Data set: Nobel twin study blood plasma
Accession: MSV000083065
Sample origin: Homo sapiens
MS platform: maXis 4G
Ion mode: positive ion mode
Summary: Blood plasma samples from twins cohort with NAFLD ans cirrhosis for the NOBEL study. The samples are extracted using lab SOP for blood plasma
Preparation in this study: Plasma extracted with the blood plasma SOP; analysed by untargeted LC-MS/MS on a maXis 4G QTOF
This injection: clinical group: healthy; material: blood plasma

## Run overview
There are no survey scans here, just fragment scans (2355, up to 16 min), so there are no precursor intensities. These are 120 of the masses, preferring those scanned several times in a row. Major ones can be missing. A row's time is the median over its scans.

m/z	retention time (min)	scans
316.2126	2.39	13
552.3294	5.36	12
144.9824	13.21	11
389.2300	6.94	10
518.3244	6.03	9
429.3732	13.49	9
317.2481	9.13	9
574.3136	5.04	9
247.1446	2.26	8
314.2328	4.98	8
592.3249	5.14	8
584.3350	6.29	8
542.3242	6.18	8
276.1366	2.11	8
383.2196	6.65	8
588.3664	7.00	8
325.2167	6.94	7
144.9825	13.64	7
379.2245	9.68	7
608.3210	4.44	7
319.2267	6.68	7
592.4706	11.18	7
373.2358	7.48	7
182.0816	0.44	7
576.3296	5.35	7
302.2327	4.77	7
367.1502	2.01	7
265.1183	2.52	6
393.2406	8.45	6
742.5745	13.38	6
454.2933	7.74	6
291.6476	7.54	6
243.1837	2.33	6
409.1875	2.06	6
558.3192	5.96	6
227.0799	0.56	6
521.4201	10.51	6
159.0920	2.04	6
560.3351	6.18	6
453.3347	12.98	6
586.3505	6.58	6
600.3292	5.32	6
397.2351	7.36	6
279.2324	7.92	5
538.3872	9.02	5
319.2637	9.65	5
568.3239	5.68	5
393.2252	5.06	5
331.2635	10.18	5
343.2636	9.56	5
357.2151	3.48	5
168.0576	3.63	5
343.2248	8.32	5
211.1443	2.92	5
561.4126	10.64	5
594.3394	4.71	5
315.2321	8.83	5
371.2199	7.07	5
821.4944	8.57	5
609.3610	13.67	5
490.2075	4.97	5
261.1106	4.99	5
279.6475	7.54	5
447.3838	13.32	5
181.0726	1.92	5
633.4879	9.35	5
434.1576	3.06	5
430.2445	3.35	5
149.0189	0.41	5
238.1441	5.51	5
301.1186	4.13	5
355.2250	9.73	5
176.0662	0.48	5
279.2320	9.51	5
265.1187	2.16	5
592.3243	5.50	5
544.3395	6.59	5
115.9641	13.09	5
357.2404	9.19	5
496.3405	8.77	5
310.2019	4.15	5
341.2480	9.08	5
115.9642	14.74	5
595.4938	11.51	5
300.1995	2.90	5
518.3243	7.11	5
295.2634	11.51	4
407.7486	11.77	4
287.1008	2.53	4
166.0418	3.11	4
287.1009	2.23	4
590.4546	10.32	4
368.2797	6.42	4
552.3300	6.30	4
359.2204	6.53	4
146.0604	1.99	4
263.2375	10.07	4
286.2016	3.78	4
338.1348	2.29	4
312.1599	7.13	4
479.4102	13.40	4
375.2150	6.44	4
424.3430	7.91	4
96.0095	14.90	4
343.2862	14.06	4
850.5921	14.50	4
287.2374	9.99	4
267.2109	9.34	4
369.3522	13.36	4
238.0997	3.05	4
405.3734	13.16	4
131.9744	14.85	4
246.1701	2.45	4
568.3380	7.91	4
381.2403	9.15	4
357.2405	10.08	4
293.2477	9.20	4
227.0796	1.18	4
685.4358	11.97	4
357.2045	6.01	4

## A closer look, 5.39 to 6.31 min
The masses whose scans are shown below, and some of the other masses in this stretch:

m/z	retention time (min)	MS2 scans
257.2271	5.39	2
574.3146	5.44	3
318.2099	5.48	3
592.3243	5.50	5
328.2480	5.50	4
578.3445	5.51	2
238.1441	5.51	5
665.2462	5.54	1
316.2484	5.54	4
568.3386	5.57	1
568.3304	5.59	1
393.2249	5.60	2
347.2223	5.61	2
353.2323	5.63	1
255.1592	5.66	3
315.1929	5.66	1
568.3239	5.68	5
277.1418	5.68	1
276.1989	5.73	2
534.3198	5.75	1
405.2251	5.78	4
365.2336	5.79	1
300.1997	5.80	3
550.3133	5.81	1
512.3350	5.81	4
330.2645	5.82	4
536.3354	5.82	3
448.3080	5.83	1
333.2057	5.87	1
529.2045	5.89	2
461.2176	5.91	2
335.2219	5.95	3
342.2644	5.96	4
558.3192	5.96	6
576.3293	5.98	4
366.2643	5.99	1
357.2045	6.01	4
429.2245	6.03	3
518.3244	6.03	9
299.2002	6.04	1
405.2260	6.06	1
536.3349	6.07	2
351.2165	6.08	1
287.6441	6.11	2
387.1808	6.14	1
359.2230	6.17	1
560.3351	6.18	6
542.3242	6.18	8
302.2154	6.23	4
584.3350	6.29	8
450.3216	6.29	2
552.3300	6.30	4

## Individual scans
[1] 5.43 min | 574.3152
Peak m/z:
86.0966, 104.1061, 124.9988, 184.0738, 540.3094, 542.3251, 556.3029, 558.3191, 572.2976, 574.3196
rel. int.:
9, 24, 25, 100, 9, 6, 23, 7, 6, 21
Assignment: Likely formula C28H48NO9P ([M+H]+, ion C28H49NO9P+). (p = 0.83).
Annotated peaks:
86.0966: C5H12N+
184.0738: C5H15NO4P+
556.3029: C28H47NO8P+
574.3196: precursor

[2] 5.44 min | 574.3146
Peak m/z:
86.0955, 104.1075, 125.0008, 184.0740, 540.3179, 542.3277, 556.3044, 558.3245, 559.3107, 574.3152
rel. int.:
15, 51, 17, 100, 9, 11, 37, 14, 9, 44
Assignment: The ion is C28H49NO9P+. A better scan would help confirm this. (p = 0.93).
Annotated peaks:
104.1075: C5H14NO+
125.0008: C2H6O4P+
184.0740: C5H15NO4P+
556.3044: C28H47NO8P+
574.3152: precursor
Ranked candidates for C28H50NO10P [M+H-H2O]+:
2-(prostaglandin E2)-glycero-3-phosphocholine, CCCCCC(O)C=CC1C(O)CC(=O)C1CC=CCCCC(=O)OC(CO)COP(=O)([O-])OCC[N+](C)(C)C: 0.18
2-(prostaglandin H2)-glycero-3-phosphocholine, CCCCCC(O)C=CC1C2CC(OO2)C1CC=CCCCC(=O)OC(CO)COP(=O)([O-])OCC[N+](C)(C)C: 0.17
not listed: 0.65

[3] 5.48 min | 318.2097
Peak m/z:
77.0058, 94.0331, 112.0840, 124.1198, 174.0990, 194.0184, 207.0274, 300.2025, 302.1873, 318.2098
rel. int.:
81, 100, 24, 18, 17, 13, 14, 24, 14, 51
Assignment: Ion formula probably C16H32NO3S+.

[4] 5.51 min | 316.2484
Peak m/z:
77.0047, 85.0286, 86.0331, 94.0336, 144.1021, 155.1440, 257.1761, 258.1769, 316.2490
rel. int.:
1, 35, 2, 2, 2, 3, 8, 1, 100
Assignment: CAR 10:0, C17H33NO4, [M+H]+; acylcarnitine by its class-specific fragments.
Annotated peaks:
85.0286: C4H5O2+
144.1021: C7H14NO2+
155.1440: C10H19O+
257.1761: C14H25O4+
316.2490: precursor

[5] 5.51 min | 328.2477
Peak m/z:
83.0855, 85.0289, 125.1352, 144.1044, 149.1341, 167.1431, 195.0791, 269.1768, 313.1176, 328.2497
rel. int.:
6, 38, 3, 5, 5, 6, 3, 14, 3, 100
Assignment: Ion formula probably C18H34NO4+. (p = 0.78).
Annotated peaks:
83.0855: C6H11+
85.0289: C4H5O2+
167.1431: C11H19O+
328.2497: precursor

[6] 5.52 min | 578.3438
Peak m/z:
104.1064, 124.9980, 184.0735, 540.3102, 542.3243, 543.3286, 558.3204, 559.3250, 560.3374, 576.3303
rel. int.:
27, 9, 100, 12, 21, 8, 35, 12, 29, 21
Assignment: Likely the lipid PC 20:2;O (C28H52NO9P, [M+H]+). (p = 0.75).
Annotated peaks:
104.1064: C5H14NO+
184.0735: C5H15NO4P+
542.3243: C28H49NO7P+
560.3374: C28H51NO8P+

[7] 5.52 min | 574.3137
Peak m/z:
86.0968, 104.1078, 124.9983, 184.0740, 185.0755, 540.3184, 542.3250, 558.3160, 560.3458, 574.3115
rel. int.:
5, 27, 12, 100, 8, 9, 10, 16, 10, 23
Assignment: The ion is C28H49NO9P+. A better scan would help confirm this. (p = 0.93).
Annotated peaks:
86.0968: C5H12N+
104.1078: C5H14NO+
184.0740: C5H15NO4P+
574.3115: precursor
Ranked candidates for C28H50NO10P [M+H-H2O]+:
2-(prostaglandin E2)-glycero-3-phosphocholine, CCCCCC(O)C=CC1C(O)CC(=O)C1CC=CCCCC(=O)OC(CO)COP(=O)([O-])OCC[N+](C)(C)C: 0.18
2-(prostaglandin H2)-glycero-3-phosphocholine, CCCCCC(O)C=CC1C2CC(OO2)C1CC=CCCCC(=O)OC(CO)COP(=O)([O-])OCC[N+](C)(C)C: 0.17
not listed: 0.65

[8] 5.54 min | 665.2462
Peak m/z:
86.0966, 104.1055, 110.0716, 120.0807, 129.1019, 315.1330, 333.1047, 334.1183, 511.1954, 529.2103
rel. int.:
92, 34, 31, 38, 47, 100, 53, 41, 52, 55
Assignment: Fragments with one fitting formula: 120.0807 C8H10N+, 110.0716 C5H8N3+, 86.0966 C5H12N+. Often a marker: 120.0807 (phenylalanine immonium), 110.0716 (histidine immonium); isomers are possible.

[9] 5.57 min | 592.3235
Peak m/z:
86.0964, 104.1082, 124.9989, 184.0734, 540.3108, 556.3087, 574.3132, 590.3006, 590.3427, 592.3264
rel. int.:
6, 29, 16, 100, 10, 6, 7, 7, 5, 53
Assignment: Ion formula probably C28H51NO10P+. (p = 0.58).
Annotated peaks:
86.0964: C5H12N+
104.1082: C5H14NO+
184.0734: C5H15NO4P+
574.3132: C28H49NO9P+
592.3264: precursor
Ranked candidates for C28H50NO10P [M+H]+:
2-(prostaglandin H2)-glycero-3-phosphocholine, CCCCCC(O)C=CC1C2CC(OO2)C1CC=CCCCC(=O)OC(CO)COP(=O)([O-])OCC[N+](C)(C)C: 0.39
2-(prostaglandin E2)-glycero-3-phosphocholine, CCCCCC(O)C=CC1C(O)CC(=O)C1CC=CCCCC(=O)OC(CO)COP(=O)([O-])OCC[N+](C)(C)C: 0.13
not listed: 0.48

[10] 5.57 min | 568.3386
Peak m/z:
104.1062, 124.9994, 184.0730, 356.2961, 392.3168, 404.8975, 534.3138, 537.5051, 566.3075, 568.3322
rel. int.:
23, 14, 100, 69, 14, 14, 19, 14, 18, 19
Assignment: Lipid: LPC 22:6 (C30H50NO7P, [M+H]+). Double-bond position and branching are not determined.
Annotated peaks:
124.9994: C2H6O4P+
184.0730: C5H15NO4P+
356.2961: C24H38NO+
392.3168: C24H42NO3+

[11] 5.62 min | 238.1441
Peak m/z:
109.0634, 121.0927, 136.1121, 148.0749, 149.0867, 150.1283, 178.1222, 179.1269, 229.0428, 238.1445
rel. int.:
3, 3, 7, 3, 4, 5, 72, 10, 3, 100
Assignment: Likely formula C13H19NO3 ([M+H]+, ion C13H20NO3+). A better scan would help confirm this. (p = 0.83).
Annotated peaks:
136.1121: C9H14N+
150.1283: C10H16N+
178.1222: C11H16NO+
238.1445: precursor

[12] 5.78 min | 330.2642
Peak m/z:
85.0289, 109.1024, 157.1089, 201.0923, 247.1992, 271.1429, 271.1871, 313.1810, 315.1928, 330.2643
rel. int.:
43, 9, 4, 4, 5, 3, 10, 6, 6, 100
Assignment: The ion is C18H36NO4+. (p = 0.91).
Annotated peaks:
85.0289: C4H5O2+
330.2643: precursor

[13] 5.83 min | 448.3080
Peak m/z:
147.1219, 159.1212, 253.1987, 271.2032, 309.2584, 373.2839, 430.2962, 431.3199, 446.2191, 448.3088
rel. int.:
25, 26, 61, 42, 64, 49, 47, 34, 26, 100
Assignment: Ion formula probably C26H42NO5+. A better scan would help confirm this.

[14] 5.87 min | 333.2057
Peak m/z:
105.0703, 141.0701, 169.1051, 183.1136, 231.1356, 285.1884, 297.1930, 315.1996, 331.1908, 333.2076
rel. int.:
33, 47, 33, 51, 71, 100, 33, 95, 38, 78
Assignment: Ion formula probably C20H29O4+. Much of the strong signal is not assigned to this ion.

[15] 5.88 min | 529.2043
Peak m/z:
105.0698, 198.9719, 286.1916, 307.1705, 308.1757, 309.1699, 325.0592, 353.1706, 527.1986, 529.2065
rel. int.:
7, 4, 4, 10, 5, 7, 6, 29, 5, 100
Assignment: The ion is C26H34NaO10+. A better scan would help confirm this.

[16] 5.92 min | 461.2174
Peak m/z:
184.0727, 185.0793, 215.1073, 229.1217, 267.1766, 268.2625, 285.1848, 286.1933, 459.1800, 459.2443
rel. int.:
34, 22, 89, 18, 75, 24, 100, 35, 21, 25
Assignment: Neutral losses: C6H8O6 to 285.1848.

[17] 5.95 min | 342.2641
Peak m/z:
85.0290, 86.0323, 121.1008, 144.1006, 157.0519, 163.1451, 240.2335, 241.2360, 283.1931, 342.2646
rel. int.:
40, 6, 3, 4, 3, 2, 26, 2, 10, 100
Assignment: The ion is C19H36NO4+. A better scan would help confirm this. (p = 0.97).
Annotated peaks:
85.0290: C4H5O2+
121.1008: C9H13+
240.2335: C15H30NO+
342.2646: precursor

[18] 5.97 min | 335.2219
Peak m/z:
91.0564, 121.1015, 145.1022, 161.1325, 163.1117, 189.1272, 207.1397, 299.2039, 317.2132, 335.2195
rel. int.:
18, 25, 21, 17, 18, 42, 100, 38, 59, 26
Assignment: Likely formula C20H30O4 ([M+H]+, ion C20H31O4+).

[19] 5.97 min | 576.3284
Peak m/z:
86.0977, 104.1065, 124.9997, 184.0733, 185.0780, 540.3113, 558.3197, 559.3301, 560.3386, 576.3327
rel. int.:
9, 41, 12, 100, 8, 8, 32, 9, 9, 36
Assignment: A weak lead: LPC 20:4;O2, C28H50NO9P, [M+H]+. (p = 0.66).
Annotated peaks:
104.1065: C5H14NO+
124.9997: C2H6O4P+
184.0733: C5H15NO4P+
540.3113: C28H47NO7P+
558.3197: C28H49NO8P+
576.3327: precursor

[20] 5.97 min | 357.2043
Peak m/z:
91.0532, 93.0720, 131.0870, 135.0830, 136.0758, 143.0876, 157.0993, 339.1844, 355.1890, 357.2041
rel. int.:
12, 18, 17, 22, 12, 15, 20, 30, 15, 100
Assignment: Elutes with scan 18, and the two masses fit one molecule, C20H30O4, as [M+H]+ there and [M+Na]+ here. So this ion is probably C20H30NaO4+.

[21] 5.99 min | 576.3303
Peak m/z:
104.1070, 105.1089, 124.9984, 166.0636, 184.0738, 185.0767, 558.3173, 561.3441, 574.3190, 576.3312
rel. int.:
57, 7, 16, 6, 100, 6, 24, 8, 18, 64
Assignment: Likely formula C28H50NO9P ([M+H]+, ion C28H51NO9P+). (p = 0.82).
Annotated peaks:
104.1070: C5H14NO+
166.0636: C5H13NO3P+
184.0738: C5H15NO4P+
576.3312: precursor

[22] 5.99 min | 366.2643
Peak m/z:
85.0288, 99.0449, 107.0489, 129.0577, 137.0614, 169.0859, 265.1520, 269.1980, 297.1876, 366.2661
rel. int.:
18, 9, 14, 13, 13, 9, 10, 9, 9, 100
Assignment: Ion formula probably C21H36NO4+.

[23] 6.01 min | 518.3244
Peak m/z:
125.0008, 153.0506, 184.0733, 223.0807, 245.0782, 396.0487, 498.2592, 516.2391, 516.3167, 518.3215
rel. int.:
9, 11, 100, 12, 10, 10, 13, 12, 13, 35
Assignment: A weak lead: LPC 18:3, C26H48NO7P, [M+H]+. (p = 0.58).
Annotated peaks:
125.0008: C2H6O4P+
184.0733: C5H15NO4P+
245.0782: C7H18O7P+

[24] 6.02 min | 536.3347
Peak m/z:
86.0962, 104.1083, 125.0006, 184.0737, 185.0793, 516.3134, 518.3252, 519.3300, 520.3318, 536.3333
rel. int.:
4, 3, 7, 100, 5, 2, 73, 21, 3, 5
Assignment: Likely formula C26H50NO8P ([M+H]+, ion C26H51NO8P+). (p = 0.81). Class: Glycerophospholipids.
Annotated peaks:
125.0006: C2H6O4P+
184.0737: C5H15NO4P+
518.3252: C26H49NO7P+
536.3333: precursor

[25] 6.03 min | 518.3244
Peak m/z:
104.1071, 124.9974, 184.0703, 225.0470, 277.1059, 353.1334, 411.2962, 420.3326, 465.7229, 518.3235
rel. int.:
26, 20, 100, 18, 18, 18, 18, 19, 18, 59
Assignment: Comes out with scan 24, and together they fit one molecule, C26H50NO8P, as [M+H]+ there and [M+H-H2O]+ here. That would make the ion C26H49NO7P+.

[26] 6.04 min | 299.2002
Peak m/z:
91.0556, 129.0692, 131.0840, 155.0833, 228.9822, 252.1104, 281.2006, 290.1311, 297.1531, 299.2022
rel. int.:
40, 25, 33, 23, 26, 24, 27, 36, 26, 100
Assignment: Ion formula probably C20H27O2+. A better scan would help confirm this. Much of the strong signal is not assigned to this ion.

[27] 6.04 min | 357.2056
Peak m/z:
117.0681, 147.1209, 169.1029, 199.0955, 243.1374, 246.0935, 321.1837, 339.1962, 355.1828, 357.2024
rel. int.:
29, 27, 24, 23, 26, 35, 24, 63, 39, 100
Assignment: Elutes with scan 18, and together they fit one molecule, C20H30O4, as [M+H]+ there and [M+Na]+ here. The ion is then C20H30NaO4+.

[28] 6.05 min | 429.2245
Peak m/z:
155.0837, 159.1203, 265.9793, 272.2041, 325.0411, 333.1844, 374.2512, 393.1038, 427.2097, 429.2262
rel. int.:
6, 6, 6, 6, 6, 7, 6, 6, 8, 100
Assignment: Ion formula probably C23H34NaO6+.

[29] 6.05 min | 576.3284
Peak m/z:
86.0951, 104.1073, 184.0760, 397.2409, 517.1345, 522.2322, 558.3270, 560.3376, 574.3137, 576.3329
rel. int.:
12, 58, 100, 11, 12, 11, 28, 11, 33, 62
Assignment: Likely formula C28H50NO9P ([M+H]+, ion C28H51NO9P+). A better scan would help confirm this. (p = 0.72).
Annotated peaks:
104.1073: C5H14NO+
184.0760: C12H10NO+
576.3329: precursor

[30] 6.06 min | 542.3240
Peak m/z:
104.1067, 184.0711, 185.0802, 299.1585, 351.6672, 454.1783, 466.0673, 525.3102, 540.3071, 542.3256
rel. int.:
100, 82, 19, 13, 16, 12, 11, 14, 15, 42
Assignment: A weak lead: LPC 20:5, C28H48NO7P, [M+H]+.

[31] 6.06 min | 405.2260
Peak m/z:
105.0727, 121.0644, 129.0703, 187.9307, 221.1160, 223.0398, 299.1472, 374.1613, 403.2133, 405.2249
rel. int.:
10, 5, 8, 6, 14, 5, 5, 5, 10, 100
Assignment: Ion formula probably C21H34NaO6+. A better scan would help confirm this.

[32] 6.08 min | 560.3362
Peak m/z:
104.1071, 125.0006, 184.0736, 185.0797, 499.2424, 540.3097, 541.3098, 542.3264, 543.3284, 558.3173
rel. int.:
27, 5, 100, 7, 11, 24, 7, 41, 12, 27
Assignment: A weak lead: LPC 20:4;O, C28H50NO8P, [M+H]+. (p = 0.69).
Annotated peaks:
104.1071: C5H14NO+
125.0006: C2H6O4P+
184.0736: C5H15NO4P+
542.3264: C28H49NO7P+

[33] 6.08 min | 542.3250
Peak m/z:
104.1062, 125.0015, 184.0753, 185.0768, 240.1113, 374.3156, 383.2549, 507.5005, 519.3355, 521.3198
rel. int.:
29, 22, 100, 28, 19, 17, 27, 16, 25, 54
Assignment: Appears at about the same time as scan 32, and the two masses fit one molecule, C28H50NO8P, as [M+H]+ there and [M+H-H2O]+ here. The ion is then C28H49NO7P+.

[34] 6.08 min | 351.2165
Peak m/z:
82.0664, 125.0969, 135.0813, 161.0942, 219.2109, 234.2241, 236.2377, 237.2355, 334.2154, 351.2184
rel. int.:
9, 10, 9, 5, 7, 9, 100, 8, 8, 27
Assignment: Ion formula probably C20H31O5+. Much of the strong signal is not assigned to this ion.

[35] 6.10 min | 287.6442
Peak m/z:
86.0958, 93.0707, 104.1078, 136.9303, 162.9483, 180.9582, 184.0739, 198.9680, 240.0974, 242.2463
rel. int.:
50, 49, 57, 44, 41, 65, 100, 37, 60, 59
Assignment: Not annotated.

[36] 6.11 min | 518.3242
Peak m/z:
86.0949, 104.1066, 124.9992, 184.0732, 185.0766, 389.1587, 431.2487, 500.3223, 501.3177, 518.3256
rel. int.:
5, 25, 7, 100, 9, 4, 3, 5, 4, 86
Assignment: Elutes with scan 24, and together they fit one molecule, C26H50NO8P, as [M+H]+ there and [M+H-H2O]+ here. From this scan alone: LPC 18:3, C26H48NO7P, [M+H]+; lysophosphatidylcholine by its class-specific fragments.
Annotated peaks:
104.1066: C5H14NO+
124.9992: C2H6O4P+
184.0732: C5H15NO4P+
518.3256: precursor

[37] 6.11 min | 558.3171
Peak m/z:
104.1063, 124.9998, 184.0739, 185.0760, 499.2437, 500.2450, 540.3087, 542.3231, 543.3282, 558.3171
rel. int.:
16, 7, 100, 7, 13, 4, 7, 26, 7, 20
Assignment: Elutes with scan 19, and the two masses fit one molecule, C28H50NO9P, as [M+H]+ there and [M+H-H2O]+ here. Going by this scan only: Ion formula probably C26H50NNaO8P+. (p = 0.83).
Annotated peaks:
104.1063: C5H14NO+
499.2437: C23H41NaO8P+
540.3087: C26H48NNaO7P+

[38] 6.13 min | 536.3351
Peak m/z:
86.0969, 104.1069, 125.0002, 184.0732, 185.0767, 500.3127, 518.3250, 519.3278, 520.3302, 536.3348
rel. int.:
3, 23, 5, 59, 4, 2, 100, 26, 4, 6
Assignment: Likely formula C26H50NO8P ([M+H]+, ion C26H51NO8P+). (p = 0.81).
Annotated peaks:
104.1069: C5H14NO+
125.0002: C2H6O4P+
184.0732: C5H15NO4P+
518.3250: C26H49NO7P+
536.3348: precursor

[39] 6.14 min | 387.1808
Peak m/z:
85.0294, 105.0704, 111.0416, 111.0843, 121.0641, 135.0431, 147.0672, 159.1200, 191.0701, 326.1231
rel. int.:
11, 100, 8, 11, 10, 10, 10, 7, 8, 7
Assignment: Likely formula C22H26O6 ([M+H]+, ion C22H27O6+). (p = 0.80).
Annotated peaks:
85.0294: C4H5O2+
105.0704: C8H9+
121.0641: C8H9O+
191.0701: C11H11O3+
Ranked candidates for C22H26O6 [M+H]+:
Cc1ccc(C2OC3COC(c4ccc(C)cc4)OC3C(C(O)CO)O2)cc1: 0.43
Cc1ccc(C2OC3COC(c4ccccc4C)OC3C(C(O)CO)O2)cc1: 0.05
Cc1cccc(C2OC3COC(c4cccc(C)c4)OC3C(C(O)CO)O2)c1: 0.05
COc1cc2c(cc1Cc1ccc(C)cc1)C1(OC2)OC(C)C(O)C(O)C1O: 0.04
Cc1ccccc1C1OC2COC(c3ccccc3C)OC2C(C(O)CO)O1: 0.04
not listed: 0.39

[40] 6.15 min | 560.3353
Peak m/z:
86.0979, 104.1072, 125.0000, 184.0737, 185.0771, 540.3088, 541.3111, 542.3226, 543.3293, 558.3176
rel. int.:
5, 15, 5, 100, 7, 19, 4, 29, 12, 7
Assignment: Likely formula C28H50NO8P ([M+H]+, ion C28H51NO8P+). (p = 0.97).
Annotated peaks:
104.1072: C5H14NO+
125.0000: C2H6O4P+
184.0737: C5H15NO4P+

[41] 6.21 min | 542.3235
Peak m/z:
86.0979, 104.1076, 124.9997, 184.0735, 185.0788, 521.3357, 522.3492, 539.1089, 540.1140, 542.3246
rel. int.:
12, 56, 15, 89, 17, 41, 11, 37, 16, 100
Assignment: Elutes with scan 32, and the two masses fit one molecule, C28H50NO8P, as [M+H]+ there and [M+H-H2O]+ here. Going by this scan only: [M+H]+ of LPC 20:5, C28H48NO7P (rule-based lipid annotation).
Annotated peaks:
104.1076: C5H14NO+
124.9997: C2H6O4P+
184.0735: C5H15NO4P+
542.3246: precursor

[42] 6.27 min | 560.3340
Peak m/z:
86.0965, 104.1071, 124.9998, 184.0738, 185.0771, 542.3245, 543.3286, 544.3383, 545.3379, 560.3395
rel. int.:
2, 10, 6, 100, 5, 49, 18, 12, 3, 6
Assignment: Likely the lipid LPC 20:4;O (C28H50NO8P, [M+H]+). (p = 0.81).
Annotated peaks:
104.1071: C5H14NO+
124.9998: C2H6O4P+
184.0738: C5H15NO4P+
542.3245: C28H49NO7P+
560.3395: precursor

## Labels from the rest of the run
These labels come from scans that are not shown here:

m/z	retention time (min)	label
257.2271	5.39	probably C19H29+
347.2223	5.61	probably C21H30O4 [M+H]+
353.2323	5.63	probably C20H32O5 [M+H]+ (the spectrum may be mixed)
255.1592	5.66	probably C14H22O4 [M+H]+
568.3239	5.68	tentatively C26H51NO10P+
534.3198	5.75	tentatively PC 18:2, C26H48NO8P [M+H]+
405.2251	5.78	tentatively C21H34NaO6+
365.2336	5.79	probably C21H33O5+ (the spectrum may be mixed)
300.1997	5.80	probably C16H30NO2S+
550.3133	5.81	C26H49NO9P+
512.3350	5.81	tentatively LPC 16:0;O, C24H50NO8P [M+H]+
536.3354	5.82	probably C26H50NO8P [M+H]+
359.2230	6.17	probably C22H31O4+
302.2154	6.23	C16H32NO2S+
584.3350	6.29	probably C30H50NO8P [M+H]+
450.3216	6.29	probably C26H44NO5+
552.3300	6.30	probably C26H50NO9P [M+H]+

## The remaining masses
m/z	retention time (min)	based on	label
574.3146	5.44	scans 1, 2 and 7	probably C28H48NO9P [M+H]+
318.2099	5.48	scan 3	tentatively C16H32NO3S+
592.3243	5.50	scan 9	tentatively C28H51NO10P+
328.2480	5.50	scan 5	tentatively C18H34NO4+
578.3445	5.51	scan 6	likely PC 20:2;O, C28H52NO9P [M+H]+
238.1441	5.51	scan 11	probably C13H19NO3 [M+H]+
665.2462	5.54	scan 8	unknown
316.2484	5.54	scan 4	CAR 10:0, C17H33NO4 [M+H]+
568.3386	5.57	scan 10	LPC 22:6, C30H50NO7P [M+H]+
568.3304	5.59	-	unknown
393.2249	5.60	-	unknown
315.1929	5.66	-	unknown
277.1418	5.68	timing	probably [M+Na]+ of the molecule that gives 255.1592 (C14H22O4)
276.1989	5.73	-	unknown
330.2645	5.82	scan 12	C18H36NO4+
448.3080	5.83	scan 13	tentatively C26H42NO5+
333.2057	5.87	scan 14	tentatively C20H29O4+ (the spectrum may be mixed)
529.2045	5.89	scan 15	probably C26H34NaO10+
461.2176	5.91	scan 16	unknown
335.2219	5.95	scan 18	probably C20H30O4 [M+H]+
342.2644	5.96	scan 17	probably C19H36NO4+
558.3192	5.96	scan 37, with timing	tentatively C26H50NNaO8P+, though it may just be [M+H-H2O]+ of the molecule that gives 576.3293 (tentatively LPC 20:4;O2)
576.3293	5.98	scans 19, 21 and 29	tentatively LPC 20:4;O2, C28H50NO9P [M+H]+
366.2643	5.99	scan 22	tentatively C21H36NO4+
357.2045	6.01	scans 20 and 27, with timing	probably [M+Na]+ of the molecule that gives 335.2219 (C20H30O4)
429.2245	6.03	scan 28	tentatively C23H34NaO6+
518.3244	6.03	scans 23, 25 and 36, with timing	LPC 18:3, C26H48NO7P [M+H]+, though it may just be [M+H-H2O]+ of the molecule that gives 536.3349 (C26H50NO8P)
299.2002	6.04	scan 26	tentatively C20H27O2+ (the spectrum may be mixed)
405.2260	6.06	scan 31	tentatively C21H34NaO6+
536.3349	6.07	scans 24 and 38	probably C26H50NO8P [M+H]+
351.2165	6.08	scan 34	tentatively C20H31O5+ (the spectrum may be mixed)
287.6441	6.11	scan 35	unknown
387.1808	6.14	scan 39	probably C22H26O6 [M+H]+
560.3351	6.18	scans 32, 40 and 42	likely LPC 20:4;O, C28H50NO8P [M+H]+
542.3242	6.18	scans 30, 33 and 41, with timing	LPC 20:5, C28H48NO7P [M+H]+, though it may just be [M+H-H2O]+ of the molecule that gives 560.3351 (likely LPC 20:4;O)

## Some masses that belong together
- At 5.66 min, 2 masses probably come from one molecule, C14H22O4: 255.1592 [M+H]+ and 277.1418 [M+Na]+.
- At 5.95 min, 2 masses probably come from one molecule, C20H30O4: 335.2219 [M+H]+ and 357.2045 [M+Na]+.